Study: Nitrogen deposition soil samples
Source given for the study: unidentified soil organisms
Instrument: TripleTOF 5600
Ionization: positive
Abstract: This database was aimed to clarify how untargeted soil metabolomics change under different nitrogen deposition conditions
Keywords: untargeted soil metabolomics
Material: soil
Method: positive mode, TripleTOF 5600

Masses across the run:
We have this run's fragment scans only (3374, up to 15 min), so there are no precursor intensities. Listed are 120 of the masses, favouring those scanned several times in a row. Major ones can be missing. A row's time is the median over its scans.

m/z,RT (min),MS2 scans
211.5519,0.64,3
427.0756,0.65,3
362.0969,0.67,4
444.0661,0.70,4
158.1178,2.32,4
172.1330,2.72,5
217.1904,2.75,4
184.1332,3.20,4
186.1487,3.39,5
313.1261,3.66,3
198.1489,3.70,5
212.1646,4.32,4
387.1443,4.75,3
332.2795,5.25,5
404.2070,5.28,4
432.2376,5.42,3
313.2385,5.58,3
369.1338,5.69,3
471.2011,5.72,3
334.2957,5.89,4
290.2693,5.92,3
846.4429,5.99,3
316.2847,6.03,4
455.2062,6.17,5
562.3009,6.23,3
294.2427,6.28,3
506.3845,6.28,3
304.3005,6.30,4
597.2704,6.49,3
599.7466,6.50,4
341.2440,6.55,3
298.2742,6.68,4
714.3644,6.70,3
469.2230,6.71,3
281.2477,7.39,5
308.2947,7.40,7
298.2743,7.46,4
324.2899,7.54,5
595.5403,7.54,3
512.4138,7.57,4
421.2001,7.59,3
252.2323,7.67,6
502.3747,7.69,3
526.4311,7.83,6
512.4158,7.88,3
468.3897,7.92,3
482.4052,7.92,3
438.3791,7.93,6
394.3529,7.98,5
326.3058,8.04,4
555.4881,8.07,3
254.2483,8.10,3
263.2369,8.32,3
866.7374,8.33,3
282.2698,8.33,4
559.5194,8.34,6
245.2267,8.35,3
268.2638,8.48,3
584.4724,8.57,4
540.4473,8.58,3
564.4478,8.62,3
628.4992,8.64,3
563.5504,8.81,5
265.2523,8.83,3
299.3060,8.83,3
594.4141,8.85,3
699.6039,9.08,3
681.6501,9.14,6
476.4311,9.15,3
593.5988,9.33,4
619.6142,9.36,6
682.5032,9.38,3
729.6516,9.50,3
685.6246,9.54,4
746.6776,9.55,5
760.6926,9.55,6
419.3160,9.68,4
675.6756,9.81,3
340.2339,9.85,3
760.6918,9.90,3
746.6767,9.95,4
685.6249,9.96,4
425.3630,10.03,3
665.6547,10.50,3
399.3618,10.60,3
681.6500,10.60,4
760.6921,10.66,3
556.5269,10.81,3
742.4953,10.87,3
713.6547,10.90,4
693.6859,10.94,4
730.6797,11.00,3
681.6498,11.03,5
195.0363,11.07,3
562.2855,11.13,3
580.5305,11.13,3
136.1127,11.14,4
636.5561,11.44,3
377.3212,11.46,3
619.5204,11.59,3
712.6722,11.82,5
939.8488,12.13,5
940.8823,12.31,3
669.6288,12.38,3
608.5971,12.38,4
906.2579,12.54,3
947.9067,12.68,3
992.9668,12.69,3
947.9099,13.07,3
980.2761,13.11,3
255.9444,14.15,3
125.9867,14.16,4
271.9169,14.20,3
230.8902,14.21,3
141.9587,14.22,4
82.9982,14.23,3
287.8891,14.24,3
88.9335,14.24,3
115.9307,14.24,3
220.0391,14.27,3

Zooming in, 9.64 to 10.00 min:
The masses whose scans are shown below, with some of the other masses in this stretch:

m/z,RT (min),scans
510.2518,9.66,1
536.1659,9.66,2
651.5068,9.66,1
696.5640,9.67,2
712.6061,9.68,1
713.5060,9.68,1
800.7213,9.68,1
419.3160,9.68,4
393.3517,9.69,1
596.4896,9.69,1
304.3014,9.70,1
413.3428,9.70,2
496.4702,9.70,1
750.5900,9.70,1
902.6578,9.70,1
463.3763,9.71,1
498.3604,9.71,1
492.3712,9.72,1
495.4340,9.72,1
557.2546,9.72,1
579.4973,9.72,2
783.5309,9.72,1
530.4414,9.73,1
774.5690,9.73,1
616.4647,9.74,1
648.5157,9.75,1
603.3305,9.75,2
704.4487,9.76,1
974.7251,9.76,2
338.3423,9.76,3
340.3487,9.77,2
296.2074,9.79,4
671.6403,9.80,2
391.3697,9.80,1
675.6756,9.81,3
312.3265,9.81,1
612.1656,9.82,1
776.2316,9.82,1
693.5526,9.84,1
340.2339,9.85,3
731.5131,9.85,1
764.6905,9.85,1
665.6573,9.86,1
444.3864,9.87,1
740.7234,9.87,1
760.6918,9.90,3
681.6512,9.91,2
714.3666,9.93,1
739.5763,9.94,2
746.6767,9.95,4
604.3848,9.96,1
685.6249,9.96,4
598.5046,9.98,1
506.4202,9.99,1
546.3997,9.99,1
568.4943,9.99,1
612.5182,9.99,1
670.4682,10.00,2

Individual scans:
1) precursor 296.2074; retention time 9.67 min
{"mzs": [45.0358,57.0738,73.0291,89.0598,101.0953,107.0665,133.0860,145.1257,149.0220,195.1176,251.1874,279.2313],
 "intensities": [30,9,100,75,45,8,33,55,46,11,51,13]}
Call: Ion C13H30NO6+, likely [M+NH4]+ of C13H26O6; structure open.
Peak assignments:
m/z 73.0291 C3H5O2+
m/z 89.0598 C4H9O2+
m/z 101.0953 C6H13O+
m/z 133.0860 C6H13O3+
m/z 251.1874 C12H27O5+ (CH3NO lost)
Ranked candidates for C13H26O6 [M+NH4]+:
CCCCOCCOCCOCCOCCOC=O (in silico) 0.22
other 0.78

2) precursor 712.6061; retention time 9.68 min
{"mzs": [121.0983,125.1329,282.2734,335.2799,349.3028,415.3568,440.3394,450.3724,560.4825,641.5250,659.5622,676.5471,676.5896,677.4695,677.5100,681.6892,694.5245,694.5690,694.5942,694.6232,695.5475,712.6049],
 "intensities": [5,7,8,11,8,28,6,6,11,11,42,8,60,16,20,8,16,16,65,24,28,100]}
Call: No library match. No confident formula. Neutral losses: H2O to 694.5942, 2 H2O to 676.5896. Fragments with one fitting formula: 125.1329 C9H17+.

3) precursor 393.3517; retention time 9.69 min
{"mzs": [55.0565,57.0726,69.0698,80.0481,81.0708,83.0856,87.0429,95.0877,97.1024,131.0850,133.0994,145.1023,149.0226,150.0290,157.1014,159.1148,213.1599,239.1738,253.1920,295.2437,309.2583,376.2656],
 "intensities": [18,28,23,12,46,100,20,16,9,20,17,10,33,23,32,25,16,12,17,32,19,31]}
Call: Tentative composition C29H45+.
Peak assignments:
m/z 69.0698 C5H9+
m/z 81.0708 C6H9+
m/z 83.0856 C6H11+
m/z 97.1024 C7H13+
m/z 131.0850 C10H11+
m/z 145.1023 C11H13+
m/z 157.1014 C12H13+
m/z 295.2437 C22H31+ (C7H14 lost)
m/z 309.2583 C23H33+ (C6H12 lost)

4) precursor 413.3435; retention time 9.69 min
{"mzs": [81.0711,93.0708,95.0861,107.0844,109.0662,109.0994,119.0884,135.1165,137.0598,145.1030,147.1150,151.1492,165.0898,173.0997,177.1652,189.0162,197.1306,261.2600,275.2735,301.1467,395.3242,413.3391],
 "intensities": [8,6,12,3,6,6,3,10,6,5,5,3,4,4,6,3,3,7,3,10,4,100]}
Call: Composition C28H45O2+; not identified further. A better scan would help confirm this.
Peak assignments:
m/z 81.0711 C6H9+
m/z 93.0708 C7H9+
m/z 95.0861 C7H11+
m/z 107.0844 C8H11+
m/z 109.0662 C7H9O+
m/z 135.1165 C10H15+
m/z 137.0598 C8H9O2+
m/z 151.1492 C11H19+
m/z 165.0898 C10H13O2+
m/z 177.1652 C13H21+
m/z 197.1306 C15H17+
m/z 261.2600 C19H33+
m/z 275.2735 C20H35+
m/z 413.3391 C28H45O2+ (precursor)
Ranked candidates for C28H44O2 [M+H]+:
1alpha-hydroxyvitamin D2, C=C1C(=CC=C2CCCC3(C)C2CCC3C(C)C=CC(C)C(C)C)CC(O)CC1O 0.26
C#CC1(O)CCC2(C)C(=CCC3C2CCC2(C)C(C(C)CCC(C)(C)O)CCC32)C1 0.07
CC(CCC(C)(O)C(C)C)C1CCC2C3CC=C4C=C(O)C=CC4(C)C3CCC12C 0.07
other 0.60

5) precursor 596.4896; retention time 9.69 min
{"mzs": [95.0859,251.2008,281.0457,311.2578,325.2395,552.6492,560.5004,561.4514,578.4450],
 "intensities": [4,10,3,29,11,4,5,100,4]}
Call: Tentative composition C35H66NO6+.
Peak assignments:
m/z 95.0859 C7H11+
m/z 251.2008 C16H27O2+
m/z 311.2578 C19H35O3+
m/z 325.2395 C19H33O4+
m/z 561.4514 C35H61O5+ (H2O + NH3 lost)

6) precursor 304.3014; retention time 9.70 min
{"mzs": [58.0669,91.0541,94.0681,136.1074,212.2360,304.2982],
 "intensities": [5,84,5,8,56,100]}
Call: Composition C21H38N+; not identified further.
Peak assignments:
m/z 91.0541 C7H7+
m/z 212.2360 C14H30N+ (C7H8 lost)
m/z 304.2982 C21H38N+ (precursor)

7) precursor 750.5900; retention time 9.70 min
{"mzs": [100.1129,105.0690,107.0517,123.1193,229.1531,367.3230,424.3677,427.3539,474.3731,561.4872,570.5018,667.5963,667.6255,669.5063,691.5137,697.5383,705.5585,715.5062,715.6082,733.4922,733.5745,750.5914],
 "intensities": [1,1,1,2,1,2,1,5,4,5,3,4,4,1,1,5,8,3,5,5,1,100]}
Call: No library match. No confident formula. Neutral losses: C3H9N to 691.5137. Fragments with one fitting formula: 100.1129 C6H14N+.

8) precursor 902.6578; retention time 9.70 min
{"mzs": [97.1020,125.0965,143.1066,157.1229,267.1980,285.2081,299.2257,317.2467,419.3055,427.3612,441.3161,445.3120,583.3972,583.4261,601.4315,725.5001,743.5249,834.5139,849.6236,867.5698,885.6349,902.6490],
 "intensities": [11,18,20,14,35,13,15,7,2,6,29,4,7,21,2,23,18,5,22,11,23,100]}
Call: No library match. No confident formula. Neutral losses: NH3 to 885.6349. Fragments with one fitting formula: 97.1020 C7H13+.

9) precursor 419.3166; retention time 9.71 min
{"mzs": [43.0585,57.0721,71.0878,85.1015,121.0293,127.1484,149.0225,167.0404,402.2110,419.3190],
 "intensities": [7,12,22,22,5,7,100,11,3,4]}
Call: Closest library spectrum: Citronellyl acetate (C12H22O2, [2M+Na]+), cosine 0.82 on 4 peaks; too weak to name it. Formula candidates: C26H43O4+ 0.55. Top candidate: [M+H]+ of C26H42O4. If C26H43O4+: peaks explained: 149.0225 C8H5O3+, 127.1484 C9H19+, 121.0293 C7H5O2+, 85.1015 C6H13+.

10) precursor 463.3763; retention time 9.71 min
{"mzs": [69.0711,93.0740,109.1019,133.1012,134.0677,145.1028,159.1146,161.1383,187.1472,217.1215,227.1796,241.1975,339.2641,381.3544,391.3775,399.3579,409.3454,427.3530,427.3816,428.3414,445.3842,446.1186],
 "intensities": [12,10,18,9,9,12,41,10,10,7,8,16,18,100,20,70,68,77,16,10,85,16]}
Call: Composition C29H51O4+; not identified further. A better scan would help confirm this.
Peak assignments:
m/z 69.0711 C5H9+
m/z 109.1019 C8H13+
m/z 133.1012 C10H13+
m/z 145.1028 C11H13+
m/z 187.1472 C14H19+
m/z 217.1215 C14H17O2+
m/z 227.1796 C17H23+
m/z 241.1975 C18H25+
m/z 381.3544 C28H45+
m/z 409.3454 C29H45O+ (3 H2O lost)
m/z 427.3530 C29H47O2+ (2 H2O lost)
Ranked candidates for C29H50O4 [M+H]+:
(3beta,22R,23R,24S)-3,22,23-Trihydroxystigmastan-6-one, CCC(C(C)C)C(O)C(O)C(C)C1CCC2C3CC(=O)C4CC(O)CCC4(C)C3CCC12C 0.11
other 0.89

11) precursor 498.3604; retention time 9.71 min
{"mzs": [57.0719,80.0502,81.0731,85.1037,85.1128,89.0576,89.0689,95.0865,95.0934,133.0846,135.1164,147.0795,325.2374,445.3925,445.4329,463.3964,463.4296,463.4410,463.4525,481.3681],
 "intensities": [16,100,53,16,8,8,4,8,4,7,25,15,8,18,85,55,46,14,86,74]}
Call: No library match. No confident formula. Fragments with one fitting formula: 95.0865 C7H11+, 80.0502 C5H6N+.

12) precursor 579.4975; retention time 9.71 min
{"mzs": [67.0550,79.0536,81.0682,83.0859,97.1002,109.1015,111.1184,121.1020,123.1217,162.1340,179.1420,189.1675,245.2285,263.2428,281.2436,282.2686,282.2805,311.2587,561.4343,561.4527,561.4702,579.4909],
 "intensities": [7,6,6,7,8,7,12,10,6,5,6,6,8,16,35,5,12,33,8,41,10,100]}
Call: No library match. No confident formula. Fragments with one fitting formula: 121.1020 C9H13+, 111.1184 C8H15+, 109.1015 C8H13+, 97.1002 C7H13+, 83.0859 C6H11+, 67.0550 C5H7+.

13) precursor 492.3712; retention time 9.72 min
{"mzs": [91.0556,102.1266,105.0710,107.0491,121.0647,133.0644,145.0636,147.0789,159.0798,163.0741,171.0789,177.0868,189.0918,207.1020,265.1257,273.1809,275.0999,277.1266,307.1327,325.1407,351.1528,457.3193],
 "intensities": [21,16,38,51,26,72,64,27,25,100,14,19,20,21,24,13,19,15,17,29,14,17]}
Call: Tentative composition C29H50NO5+.
Peak assignments:
m/z 91.0556 C7H7+
m/z 102.1266 C6H16N+
m/z 105.0710 C8H9+
m/z 107.0491 C7H7O+
m/z 121.0647 C8H9O+
m/z 133.0644 C9H9O+
m/z 145.0636 C10H9O+
m/z 147.0789 C10H11O+
m/z 159.0798 C11H11O+
m/z 163.0741 C10H11O2+
m/z 171.0789 C12H11O+
m/z 189.0918 C12H13O2+
m/z 207.1020 C12H15O3+

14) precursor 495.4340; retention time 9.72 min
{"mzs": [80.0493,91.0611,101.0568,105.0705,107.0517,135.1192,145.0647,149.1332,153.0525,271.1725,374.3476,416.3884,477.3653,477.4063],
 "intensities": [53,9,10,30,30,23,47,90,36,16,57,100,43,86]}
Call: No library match. No confident formula. Fragments with one fitting formula: 149.1332 C11H17+, 105.0705 C8H9+.

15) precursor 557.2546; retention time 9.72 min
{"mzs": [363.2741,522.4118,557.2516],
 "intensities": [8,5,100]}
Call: Tentative composition C32H38NaO7+. This ion alone may not settle the call.

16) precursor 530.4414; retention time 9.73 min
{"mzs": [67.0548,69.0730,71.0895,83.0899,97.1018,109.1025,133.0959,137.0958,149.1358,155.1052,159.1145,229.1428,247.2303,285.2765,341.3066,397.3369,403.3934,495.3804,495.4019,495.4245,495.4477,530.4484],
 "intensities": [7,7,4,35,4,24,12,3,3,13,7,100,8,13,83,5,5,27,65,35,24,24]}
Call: Composition C30H60NO6+; not identified further.
Peak assignments:
m/z 67.0548 C5H7+
m/z 109.1025 C8H13+
m/z 155.1052 C9H15O2+
m/z 229.1428 C12H21O4+
m/z 285.2765 C18H37O2+
m/z 341.3066 C21H41O3+
m/z 403.3934 C28H51O+
m/z 495.4019 C30H55O5+ (H2O + NH3 lost)

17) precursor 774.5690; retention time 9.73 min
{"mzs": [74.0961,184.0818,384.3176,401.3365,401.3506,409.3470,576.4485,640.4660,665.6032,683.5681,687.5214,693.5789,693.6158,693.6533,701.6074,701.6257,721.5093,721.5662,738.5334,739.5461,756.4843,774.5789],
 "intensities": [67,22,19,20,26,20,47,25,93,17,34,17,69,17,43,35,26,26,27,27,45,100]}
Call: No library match. No confident formula. Fragments with one fitting formula: 74.0961 C4H12N+.

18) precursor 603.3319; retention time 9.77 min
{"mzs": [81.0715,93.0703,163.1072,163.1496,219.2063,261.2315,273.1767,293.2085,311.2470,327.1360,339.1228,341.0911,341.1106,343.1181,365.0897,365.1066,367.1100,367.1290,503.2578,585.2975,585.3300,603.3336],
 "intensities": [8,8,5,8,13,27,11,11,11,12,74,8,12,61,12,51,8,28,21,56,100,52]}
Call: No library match. No confident formula. Fragments with one fitting formula: 163.1496 C12H19+, 93.0703 C7H9+, 81.0715 C6H9+.

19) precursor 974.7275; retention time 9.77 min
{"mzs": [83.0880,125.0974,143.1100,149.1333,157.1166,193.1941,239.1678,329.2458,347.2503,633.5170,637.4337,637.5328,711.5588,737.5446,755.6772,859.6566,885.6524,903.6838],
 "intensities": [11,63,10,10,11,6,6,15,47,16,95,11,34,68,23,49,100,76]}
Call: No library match. No confident formula. Fragments with one fitting formula: 149.1333 C11H17+, 125.0974 C8H13O+.

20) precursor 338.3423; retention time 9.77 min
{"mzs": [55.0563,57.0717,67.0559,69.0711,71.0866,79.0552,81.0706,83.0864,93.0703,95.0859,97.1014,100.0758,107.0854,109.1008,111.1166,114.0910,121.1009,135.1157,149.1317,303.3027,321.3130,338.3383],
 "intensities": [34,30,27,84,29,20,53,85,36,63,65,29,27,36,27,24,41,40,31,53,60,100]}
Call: Composition C22H44NO+; not identified further. Class: Fatty Acyls.
Peak assignments:
m/z 69.0711 C5H9+
m/z 71.0866 C5H11+
m/z 79.0552 C6H7+
m/z 81.0706 C6H9+
m/z 83.0864 C6H11+
m/z 93.0703 C7H9+
m/z 95.0859 C7H11+
m/z 97.1014 C7H13+
m/z 100.0758 C5H10NO+
m/z 107.0854 C8H11+
m/z 109.1008 C8H13+
m/z 111.1166 C8H15+
m/z 114.0910 C6H12NO+
m/z 121.1009 C9H13+
m/z 135.1157 C10H15+
m/z 149.1317 C11H17+
m/z 303.3027 C22H39+ (H2O + NH3 lost)
m/z 321.3130 C22H41O+ (NH3 lost)
m/z 338.3383 C22H44NO+ (precursor)

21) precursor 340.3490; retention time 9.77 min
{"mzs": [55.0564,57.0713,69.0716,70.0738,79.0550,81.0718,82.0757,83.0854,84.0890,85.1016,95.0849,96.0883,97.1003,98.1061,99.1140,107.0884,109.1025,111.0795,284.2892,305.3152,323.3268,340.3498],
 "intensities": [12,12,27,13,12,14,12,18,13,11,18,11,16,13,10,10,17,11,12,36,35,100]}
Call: Composition C22H44NO+; not identified further. The selected precursor is its M+2 isotope peak.

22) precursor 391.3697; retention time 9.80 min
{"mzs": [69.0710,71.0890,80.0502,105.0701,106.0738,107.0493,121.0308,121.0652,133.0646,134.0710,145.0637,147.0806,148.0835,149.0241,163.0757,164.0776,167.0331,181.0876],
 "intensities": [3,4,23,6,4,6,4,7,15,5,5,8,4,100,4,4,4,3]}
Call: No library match. No confident formula. Fragments with one fitting formula: 105.0701 C8H9+, 80.0502 C5H6N+.

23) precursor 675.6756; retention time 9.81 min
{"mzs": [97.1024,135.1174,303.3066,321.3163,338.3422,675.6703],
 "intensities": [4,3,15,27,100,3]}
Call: Composition C44H87N2O2+; not identified further.
Peak assignments:
m/z 303.3066 C22H39+
m/z 321.3163 C22H41O+
m/z 338.3422 C22H44NO+
m/z 675.6703 C44H87N2O2+ (precursor)

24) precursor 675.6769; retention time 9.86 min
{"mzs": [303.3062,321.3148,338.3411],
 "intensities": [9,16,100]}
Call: Composition C44H87N2O2+; not identified further.
Peak assignments:
m/z 303.3062 C22H39+
m/z 321.3148 C22H41O+
m/z 338.3411 C22H44NO+

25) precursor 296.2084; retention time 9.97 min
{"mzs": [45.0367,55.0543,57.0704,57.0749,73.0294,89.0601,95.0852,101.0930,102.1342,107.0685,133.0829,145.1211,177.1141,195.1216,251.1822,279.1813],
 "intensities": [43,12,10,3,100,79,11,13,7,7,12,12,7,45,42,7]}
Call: Ion C13H30NO6+, likely [M+NH4]+ of C13H26O6; structure open.
Peak assignments:
m/z 55.0543 C4H7+
m/z 57.0704 C4H9+
m/z 73.0294 C3H5O2+
m/z 89.0601 C4H9O2+
m/z 95.0852 C7H11+
m/z 145.1211 C8H17O2+
m/z 195.1216 C8H19O5+
m/z 279.1813 C13H27O6+ (NH3 lost)
Ranked candidates for C13H26O6 [M+NH4]+:
CCCCOCCOCCOCCOCCOC=O (in silico) 0.22
other 0.78

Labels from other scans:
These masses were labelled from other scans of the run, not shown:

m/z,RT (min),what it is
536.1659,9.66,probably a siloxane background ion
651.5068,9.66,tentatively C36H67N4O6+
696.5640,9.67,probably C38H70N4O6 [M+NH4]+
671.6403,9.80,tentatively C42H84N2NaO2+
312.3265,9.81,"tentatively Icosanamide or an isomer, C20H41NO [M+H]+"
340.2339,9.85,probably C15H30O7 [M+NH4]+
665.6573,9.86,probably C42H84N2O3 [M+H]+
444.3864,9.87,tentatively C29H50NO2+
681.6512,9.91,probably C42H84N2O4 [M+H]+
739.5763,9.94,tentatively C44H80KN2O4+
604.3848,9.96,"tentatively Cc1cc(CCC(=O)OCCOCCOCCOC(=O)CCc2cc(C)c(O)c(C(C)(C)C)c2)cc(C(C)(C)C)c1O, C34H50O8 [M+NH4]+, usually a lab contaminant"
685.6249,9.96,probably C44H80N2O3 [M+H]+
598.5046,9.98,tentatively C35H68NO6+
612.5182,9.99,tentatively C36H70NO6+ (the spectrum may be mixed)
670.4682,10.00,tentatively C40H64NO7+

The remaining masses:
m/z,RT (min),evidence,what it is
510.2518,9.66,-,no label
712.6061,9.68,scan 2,no label
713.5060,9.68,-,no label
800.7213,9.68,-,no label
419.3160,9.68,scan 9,no label
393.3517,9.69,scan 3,tentatively C29H45+
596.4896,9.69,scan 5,tentatively C35H66NO6+
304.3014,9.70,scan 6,C21H38N+
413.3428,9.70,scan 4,probably C28H45O2+
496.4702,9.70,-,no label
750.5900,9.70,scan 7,no label
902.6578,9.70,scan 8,no label
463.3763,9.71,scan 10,probably C29H51O4+
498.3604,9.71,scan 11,no label
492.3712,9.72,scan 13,tentatively C29H50NO5+
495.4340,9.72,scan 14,no label
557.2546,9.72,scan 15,tentatively C32H38NaO7+
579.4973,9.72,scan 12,no label
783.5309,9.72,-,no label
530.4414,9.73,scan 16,C30H60NO6+
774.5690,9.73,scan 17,no label
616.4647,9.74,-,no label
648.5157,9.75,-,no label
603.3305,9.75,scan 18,no label
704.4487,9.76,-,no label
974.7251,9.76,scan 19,no label
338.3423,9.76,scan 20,C22H44NO+
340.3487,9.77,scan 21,perhaps an isotope peak of C22H44NO+
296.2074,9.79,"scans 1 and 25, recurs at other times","probably C13H26O6 [M+NH4]+ (perhaps background, or a peak's tail)"
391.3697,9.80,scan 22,no label
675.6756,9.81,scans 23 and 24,C44H87N2O2+
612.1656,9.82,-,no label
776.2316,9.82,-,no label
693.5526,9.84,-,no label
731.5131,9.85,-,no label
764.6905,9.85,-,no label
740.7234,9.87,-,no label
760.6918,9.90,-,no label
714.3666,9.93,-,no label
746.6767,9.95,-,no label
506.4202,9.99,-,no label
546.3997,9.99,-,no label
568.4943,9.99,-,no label